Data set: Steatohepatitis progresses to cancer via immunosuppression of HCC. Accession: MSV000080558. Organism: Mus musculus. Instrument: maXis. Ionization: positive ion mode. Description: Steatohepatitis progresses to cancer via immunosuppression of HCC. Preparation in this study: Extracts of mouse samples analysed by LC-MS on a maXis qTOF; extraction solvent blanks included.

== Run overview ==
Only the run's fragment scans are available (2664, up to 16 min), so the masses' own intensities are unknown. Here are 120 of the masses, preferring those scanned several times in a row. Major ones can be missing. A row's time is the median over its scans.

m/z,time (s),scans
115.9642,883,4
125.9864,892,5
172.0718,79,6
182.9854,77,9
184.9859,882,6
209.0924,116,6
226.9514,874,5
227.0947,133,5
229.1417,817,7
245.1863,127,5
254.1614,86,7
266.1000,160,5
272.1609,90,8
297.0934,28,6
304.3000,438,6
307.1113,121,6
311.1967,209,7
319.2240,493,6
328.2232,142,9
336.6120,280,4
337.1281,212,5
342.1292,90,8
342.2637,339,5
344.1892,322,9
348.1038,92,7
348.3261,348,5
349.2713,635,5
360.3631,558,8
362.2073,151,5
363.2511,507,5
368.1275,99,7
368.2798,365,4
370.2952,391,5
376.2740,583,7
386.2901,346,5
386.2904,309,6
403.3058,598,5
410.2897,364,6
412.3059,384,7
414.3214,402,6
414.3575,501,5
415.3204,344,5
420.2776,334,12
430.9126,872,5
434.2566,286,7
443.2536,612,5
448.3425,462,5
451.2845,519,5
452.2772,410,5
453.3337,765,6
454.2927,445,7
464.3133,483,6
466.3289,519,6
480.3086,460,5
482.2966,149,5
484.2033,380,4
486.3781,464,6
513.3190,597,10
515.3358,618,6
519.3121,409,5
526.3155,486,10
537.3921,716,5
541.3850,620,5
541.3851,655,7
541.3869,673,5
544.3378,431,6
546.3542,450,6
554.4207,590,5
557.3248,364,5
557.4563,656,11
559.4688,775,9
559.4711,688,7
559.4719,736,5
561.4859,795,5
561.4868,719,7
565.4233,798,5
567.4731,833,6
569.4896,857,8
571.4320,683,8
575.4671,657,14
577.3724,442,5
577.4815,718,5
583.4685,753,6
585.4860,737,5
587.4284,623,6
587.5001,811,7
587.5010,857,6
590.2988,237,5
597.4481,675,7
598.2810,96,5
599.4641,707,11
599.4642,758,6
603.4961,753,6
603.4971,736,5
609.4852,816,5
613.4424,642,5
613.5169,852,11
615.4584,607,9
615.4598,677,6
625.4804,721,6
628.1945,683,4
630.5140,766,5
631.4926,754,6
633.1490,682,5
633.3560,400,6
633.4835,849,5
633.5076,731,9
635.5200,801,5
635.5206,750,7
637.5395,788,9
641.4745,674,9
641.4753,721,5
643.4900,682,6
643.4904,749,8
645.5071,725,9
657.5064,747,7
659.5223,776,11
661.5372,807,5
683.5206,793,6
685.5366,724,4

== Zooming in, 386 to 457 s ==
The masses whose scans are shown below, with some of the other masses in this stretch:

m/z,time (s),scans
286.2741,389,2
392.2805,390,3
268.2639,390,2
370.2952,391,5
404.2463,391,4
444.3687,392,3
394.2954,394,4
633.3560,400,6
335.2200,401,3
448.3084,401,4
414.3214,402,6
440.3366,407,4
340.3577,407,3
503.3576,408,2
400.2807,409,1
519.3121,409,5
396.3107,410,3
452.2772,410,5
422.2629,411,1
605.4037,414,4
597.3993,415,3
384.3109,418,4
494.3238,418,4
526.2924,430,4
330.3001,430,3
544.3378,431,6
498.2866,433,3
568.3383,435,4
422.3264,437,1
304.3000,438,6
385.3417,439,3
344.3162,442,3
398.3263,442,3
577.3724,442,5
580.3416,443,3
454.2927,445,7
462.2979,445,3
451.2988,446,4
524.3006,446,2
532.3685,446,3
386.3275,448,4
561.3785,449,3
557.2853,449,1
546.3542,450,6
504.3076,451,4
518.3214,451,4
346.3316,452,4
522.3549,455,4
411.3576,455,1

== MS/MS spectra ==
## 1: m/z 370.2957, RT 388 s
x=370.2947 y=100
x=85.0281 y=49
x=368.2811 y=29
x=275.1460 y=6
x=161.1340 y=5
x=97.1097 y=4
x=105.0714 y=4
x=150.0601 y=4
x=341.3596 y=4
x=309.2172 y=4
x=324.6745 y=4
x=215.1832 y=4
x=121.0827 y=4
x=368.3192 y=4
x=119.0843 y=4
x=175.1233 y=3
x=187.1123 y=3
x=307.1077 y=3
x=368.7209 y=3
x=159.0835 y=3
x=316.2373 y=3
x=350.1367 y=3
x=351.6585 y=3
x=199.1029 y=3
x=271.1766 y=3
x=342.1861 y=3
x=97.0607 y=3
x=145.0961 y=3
Tentative composition C21H40NO4+. (p = 0.63).
Peaks:
  85.0281: C4H5O2+
  105.0714: C8H9+
  119.0843: C9H11+
  161.1340: C12H17+
  187.1123: C13H15O+
  370.2947: C21H40NO4+ (precursor)

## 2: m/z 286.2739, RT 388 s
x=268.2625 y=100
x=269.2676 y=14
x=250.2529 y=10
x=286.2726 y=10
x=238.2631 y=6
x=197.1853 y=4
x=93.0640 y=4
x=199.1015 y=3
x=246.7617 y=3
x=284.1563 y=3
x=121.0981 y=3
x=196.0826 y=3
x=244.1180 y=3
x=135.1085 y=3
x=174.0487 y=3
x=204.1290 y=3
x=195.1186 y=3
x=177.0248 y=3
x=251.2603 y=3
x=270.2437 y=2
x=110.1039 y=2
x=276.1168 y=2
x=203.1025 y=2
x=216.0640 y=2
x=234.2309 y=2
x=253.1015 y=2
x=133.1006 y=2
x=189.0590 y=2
Ion C17H36NO2+, likely [M+H]+ of C17H35NO2; structure open. A better scan would help confirm this. (p = 0.83).
Peaks:
  250.2529: C17H32N+ (2 H2O lost)
  268.2625: C17H34NO+ (H2O lost)
  286.2726: C17H36NO2+ (precursor)

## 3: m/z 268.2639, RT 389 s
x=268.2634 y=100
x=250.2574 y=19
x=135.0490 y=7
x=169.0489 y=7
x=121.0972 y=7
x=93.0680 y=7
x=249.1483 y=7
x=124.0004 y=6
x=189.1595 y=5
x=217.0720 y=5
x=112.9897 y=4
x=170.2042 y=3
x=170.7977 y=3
Tentative composition C17H34NO+. A better scan would help confirm this.

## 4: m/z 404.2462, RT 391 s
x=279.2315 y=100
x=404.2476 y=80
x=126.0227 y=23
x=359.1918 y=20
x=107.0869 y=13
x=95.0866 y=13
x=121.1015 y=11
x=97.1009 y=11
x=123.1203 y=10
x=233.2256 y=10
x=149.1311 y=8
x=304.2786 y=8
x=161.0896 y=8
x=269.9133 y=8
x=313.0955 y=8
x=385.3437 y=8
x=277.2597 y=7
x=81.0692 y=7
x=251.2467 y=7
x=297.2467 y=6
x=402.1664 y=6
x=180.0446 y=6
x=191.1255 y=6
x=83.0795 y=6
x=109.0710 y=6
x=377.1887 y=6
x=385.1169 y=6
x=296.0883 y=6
Tentative composition C20H38NO5S+. (p = 0.82).
Peaks:
  81.0692: C6H9+
  95.0866: C7H11+
  97.1009: C7H13+
  107.0869: C8H11+
  121.1015: C9H13+
  126.0227: C2H8NO3S+
  149.1311: C11H17+
  191.1255: C9H19O4+
  233.2256: C17H29+
  279.2315: C18H31O2+
  359.1918: C18H31O5S+ (C2H7N lost)
  404.2476: C20H38NO5S+ (precursor)

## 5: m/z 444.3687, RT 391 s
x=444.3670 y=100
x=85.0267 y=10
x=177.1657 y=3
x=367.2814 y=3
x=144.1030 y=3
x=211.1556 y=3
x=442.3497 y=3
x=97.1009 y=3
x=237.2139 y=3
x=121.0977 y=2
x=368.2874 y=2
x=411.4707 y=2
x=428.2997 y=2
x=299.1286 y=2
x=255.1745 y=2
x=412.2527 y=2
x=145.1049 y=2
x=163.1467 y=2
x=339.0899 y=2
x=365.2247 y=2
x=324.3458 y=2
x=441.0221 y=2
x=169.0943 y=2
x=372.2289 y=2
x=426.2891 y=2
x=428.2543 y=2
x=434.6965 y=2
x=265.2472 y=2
Composition C25H50NO5+; not identified further. A better scan would help confirm this.

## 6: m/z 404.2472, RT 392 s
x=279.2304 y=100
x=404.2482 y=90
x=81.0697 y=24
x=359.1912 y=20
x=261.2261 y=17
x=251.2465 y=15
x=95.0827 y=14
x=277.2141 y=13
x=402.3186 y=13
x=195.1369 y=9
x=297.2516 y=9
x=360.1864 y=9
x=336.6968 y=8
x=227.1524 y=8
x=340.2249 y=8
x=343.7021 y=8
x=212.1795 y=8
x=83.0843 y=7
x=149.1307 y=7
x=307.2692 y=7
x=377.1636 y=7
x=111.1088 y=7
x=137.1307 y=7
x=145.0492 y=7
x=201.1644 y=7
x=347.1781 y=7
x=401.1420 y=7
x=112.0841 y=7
Tentative composition C20H38NO5S+. (p = 0.86). Class: Fatty Acyls. A better scan would help confirm this.
Peaks:
  81.0697: C6H9+
  83.0843: C6H11+
  137.1307: C10H17+
  145.0492: C6H9O4+
  149.1307: C11H17+
  195.1369: C12H19O2+
  201.1644: C15H21+
  261.2261: C15H33OS+
  277.2141: C18H29O2+
  279.2304: C18H31O2+
  359.1912: C18H31O5S+ (C2H7N lost)
  360.1864: C17H30NO5S+ (C3H8 lost)
  404.2482: C20H38NO5S+ (precursor)

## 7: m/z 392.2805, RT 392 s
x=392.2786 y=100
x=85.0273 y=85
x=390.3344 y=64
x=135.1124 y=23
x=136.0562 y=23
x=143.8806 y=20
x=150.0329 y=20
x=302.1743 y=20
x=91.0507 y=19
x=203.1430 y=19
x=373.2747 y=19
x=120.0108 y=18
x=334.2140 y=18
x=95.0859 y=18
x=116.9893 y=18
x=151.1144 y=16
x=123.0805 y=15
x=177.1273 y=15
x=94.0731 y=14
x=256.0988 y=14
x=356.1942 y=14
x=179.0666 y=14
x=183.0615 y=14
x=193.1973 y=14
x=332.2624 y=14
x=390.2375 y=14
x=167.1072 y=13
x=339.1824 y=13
Tentative composition C23H38NO4+. A better scan would help confirm this. Much of the strong signal is not assigned to this ion.

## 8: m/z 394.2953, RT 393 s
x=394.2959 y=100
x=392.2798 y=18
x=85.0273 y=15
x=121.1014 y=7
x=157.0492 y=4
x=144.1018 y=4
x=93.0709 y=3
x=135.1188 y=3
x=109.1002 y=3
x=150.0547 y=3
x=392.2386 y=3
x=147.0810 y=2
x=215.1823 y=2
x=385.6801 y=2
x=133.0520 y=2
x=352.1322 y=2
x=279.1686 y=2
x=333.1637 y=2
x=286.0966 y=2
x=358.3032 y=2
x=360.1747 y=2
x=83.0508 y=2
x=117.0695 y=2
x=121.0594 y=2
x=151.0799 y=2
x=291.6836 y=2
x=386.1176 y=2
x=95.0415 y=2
Tentative composition C23H40NO4+.

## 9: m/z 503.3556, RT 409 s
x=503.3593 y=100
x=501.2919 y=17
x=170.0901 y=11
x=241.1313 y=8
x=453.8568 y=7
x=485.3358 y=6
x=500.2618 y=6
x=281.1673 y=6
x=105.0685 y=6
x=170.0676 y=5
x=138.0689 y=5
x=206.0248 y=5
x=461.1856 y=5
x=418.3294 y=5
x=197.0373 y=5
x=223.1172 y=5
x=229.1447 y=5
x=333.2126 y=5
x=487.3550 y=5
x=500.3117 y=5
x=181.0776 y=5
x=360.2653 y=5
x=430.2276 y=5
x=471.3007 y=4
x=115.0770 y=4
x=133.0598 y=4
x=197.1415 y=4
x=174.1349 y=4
Fragments with one fitting formula: 115.0770 C6H11O2+.

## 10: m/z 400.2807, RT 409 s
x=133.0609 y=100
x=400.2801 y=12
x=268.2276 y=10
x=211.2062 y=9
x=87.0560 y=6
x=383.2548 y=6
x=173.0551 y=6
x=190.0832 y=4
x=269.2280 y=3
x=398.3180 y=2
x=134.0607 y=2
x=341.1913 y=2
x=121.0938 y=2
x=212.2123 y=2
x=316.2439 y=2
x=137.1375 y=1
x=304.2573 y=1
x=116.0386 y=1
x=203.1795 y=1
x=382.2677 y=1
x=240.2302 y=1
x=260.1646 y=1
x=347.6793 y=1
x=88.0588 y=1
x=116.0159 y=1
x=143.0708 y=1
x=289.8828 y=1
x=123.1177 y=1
Likely CCCCCCCCCCCCCC(=O)NCC(=O)NC(CC(N)=O)C(=O)O or a close isomer (C20H37N3O5, [M+H]+). (p = 0.71).
Peaks:
  87.0560: C3H7N2O+
  133.0609: C4H9N2O3+
  173.0551: C6H9N2O4+
  211.2062: C14H27O+
  268.2276: C16H30NO2+
  383.2548: C20H35N2O5+ (NH3 lost)
  400.2801: C20H38N3O5+ (precursor)

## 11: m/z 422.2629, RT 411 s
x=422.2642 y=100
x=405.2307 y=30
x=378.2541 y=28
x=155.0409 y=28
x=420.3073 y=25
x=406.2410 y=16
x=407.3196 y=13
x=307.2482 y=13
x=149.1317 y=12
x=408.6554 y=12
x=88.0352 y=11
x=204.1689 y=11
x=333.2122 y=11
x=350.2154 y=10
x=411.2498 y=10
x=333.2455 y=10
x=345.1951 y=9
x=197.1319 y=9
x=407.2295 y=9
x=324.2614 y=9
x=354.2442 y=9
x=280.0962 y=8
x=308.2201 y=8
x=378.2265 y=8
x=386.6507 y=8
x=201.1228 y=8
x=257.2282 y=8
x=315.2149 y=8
Elutes with scan 10, and together they fit one molecule, C20H37N3O5, as [M+H]+ there and [M+Na]+ here. So this ion is probably C20H37N3NaO5+.

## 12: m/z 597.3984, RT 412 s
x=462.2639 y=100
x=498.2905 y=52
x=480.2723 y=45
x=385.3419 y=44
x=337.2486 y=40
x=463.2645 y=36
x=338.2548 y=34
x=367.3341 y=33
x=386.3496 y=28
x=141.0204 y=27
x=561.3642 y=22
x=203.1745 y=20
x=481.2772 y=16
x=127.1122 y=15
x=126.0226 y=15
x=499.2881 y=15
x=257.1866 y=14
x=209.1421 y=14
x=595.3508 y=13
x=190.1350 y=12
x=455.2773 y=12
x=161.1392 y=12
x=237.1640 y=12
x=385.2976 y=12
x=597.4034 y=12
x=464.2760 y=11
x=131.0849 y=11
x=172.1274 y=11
Tentative composition C33H57O9+. A better scan would help confirm this. Much of the strong signal is not assigned to this ion.

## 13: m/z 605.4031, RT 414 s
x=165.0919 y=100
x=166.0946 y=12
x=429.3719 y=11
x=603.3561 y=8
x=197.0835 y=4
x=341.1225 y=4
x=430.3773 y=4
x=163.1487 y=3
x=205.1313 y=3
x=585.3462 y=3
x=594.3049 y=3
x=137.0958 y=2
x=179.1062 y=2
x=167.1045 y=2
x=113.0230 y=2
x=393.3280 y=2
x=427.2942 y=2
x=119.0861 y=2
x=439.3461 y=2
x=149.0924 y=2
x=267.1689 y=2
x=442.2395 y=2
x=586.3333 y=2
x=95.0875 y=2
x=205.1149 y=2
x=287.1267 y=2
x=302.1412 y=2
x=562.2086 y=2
Tentative composition C35H57O8+. A better scan would help confirm this. (p = 0.85).
Peaks:
  165.0919: C10H13O2+
  429.3719: C29H49O2+

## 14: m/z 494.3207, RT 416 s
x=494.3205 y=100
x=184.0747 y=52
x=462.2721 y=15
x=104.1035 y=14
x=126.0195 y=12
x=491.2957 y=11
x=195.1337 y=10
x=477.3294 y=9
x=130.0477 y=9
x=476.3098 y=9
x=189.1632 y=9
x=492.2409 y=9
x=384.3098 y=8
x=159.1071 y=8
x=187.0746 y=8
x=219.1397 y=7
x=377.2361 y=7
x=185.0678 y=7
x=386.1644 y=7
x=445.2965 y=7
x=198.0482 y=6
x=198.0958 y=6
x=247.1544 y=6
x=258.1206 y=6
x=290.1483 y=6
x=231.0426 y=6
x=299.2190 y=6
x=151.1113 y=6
Tentatively the lipid LPC 16:1 (C24H48NO7P, [M+H]+). (p = 0.58).
Peaks:
  126.0195: C5H4NO3+
  151.1113: C10H15O+
  189.1632: C14H21+
  219.1397: C14H19O2+
  290.1483: C13H25NO4P+
  299.2190: C17H31O4+
  384.3098: C22H42NO4+
  476.3098: C24H47NO6P+ (H2O lost)
  494.3205: C24H49NO7P+ (precursor)

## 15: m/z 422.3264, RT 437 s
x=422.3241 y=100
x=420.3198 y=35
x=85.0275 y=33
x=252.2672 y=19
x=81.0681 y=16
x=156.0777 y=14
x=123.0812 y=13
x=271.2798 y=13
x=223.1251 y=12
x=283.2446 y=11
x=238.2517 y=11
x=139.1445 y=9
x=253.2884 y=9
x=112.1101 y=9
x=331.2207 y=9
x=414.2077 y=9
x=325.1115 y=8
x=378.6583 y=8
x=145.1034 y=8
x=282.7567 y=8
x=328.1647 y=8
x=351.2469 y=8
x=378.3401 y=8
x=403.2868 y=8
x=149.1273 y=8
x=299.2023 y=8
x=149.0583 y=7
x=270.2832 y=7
Composition C25H44NO4+; not identified further. A better scan would help confirm this.

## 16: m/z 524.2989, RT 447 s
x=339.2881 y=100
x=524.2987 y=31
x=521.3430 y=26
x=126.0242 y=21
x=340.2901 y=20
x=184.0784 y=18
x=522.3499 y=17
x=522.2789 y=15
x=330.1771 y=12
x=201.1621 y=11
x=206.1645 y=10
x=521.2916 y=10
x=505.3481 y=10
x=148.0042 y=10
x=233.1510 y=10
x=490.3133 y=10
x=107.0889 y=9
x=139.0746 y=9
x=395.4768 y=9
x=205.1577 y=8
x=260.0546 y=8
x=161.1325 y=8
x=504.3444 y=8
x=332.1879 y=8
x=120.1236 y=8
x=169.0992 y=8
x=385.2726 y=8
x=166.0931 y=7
Likely the lipid LPS 18:1 (C24H46NO9P, [M+H]+). (p = 0.70).
Peaks:
  139.0746: C8H11O2+
  161.1325: C12H17+
  169.0992: C6H18O3P+
  201.1621: C15H21+
  205.1577: C14H21O+
  233.1510: C15H21O2+
  339.2881: C21H39O3+
  385.2726: C18H42O6P+
  524.2987: C24H47NO9P+ (precursor)

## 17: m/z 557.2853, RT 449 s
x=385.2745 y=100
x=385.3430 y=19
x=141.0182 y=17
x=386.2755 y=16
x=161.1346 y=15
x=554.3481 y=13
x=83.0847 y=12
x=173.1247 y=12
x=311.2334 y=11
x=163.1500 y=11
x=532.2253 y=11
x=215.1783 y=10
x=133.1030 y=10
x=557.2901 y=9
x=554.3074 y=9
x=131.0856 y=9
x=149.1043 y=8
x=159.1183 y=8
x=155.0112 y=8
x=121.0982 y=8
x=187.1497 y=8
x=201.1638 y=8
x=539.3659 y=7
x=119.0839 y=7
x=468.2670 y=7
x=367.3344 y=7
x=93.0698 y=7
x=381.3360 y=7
Likely the lipid LPG 22:6 (C28H45O9P, [M+H]+). (p = 0.75).
Peaks:
  83.0847: C6H11+
  93.0698: C7H9+
  119.0839: C9H11+
  131.0856: C10H11+
  141.0182: C6H5O4+
  159.1183: C12H15+
  187.1497: C14H19+
  201.1638: C15H21+
  215.1783: C16H23+
  367.3344: C27H43+
  557.2901: C28H46O9P+ (precursor)

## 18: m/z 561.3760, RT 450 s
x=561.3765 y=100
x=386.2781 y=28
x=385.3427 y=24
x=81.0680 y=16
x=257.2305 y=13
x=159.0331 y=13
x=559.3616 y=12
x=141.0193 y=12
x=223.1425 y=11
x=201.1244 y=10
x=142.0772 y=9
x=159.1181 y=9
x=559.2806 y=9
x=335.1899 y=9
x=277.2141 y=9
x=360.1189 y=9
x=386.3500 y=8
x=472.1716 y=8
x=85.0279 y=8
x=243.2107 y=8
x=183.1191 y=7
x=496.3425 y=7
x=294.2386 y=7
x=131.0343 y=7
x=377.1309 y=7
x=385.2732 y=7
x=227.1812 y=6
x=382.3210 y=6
Composition C33H53O7+; not identified further. A better scan would help confirm this. (p = 0.92).
Candidates for C33H52O7 [M+H]+, with the chance of each:
  19% Vitamin D3 glucosiduronate, C=C1CCC(OC2OC(C(=O)O)C(O)C(O)C2O)CC1=CC=C1CCCC2(C)C1CCC2C(C)CCCC(C)C
  81% something else
Peaks:
  85.0279: C4H5O2+
  131.0343: C5H7O4+
  141.0193: C6H5O4+
  159.1181: C12H15+
  227.1812: C17H23+
  243.2107: C18H27+
  277.2141: C18H29O2+
  385.2732: C25H37O3+
  385.3427: C27H45O+
  561.3765: C33H53O7+ (precursor)

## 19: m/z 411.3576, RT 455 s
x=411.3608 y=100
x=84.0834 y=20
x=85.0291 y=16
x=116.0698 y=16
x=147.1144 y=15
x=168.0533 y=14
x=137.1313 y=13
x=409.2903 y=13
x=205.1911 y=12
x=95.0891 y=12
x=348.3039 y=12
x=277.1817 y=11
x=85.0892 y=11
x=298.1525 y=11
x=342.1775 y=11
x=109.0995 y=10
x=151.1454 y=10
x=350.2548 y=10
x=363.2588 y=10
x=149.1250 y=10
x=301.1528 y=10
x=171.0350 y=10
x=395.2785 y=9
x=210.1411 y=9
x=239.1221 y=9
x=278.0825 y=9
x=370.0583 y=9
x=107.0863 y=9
Composition C24H47N2O3+; not identified further. A better scan would help confirm this.

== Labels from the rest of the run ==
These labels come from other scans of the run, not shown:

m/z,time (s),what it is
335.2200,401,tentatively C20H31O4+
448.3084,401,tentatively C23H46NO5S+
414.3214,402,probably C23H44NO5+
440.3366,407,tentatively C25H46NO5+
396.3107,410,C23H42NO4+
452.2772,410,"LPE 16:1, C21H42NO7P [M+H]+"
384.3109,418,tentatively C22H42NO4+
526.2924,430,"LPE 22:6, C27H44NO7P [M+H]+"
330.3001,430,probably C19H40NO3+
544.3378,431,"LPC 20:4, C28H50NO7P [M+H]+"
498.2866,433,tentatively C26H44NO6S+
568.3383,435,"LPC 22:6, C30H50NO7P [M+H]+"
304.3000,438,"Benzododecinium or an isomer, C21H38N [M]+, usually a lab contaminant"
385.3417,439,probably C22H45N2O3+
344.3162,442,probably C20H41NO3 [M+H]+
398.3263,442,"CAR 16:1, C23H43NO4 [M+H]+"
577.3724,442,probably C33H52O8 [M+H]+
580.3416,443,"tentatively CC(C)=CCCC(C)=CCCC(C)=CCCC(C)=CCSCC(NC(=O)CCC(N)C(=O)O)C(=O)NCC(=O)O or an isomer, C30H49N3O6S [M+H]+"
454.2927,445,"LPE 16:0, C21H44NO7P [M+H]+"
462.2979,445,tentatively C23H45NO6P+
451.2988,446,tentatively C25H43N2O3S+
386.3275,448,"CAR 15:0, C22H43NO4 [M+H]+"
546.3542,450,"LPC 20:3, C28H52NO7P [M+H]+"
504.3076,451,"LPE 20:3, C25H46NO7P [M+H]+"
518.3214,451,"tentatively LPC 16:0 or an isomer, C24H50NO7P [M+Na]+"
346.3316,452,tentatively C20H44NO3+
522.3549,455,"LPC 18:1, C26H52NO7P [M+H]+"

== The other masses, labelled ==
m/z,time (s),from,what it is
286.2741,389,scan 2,probably C17H35NO2 [M+H]+
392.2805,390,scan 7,tentatively C23H38NO4+ (the spectrum may be mixed)
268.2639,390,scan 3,tentatively C17H34NO+
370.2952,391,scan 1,tentatively C21H40NO4+
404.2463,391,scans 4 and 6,tentatively C20H38NO5S+
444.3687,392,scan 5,probably C25H50NO5+
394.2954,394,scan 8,tentatively C23H40NO4+
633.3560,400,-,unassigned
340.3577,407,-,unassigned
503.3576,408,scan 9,unassigned
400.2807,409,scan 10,"likely CCCCCCCCCCCCCC(=O)NCC(=O)NC(CC(N)=O)C(=O)O or an isomer, C20H37N3O5 [M+H]+"
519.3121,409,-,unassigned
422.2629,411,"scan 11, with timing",probably [M+Na]+ of the molecule that gives 400.2807 (likely CCCCCCCCCCCCCC(=O)NCC(=O)NC(CC(N)=O)C(=O)O or an isomer)
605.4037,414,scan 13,tentatively C35H57O8+
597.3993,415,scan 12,tentatively C33H57O9+ (the spectrum may be mixed)
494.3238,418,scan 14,"tentatively LPC 16:1, C24H48NO7P [M+H]+"
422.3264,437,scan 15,probably C25H44NO4+
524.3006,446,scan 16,"likely LPS 18:1, C24H46NO9P [M+H]+"
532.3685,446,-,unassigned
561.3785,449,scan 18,probably C33H53O7+
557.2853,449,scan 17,"likely LPG 22:6, C28H45O9P [M+H]+"
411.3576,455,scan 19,probably C24H47N2O3+

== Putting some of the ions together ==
- At 409 s, 2 masses probably come from one molecule, likely CCCCCCCCCCCCCC(=O)NCC(=O)NC(CC(N)=O)C(=O)O or an isomer (C20H37N3O5): 400.2807 [M+H]+ and 422.2629 [M+Na]+.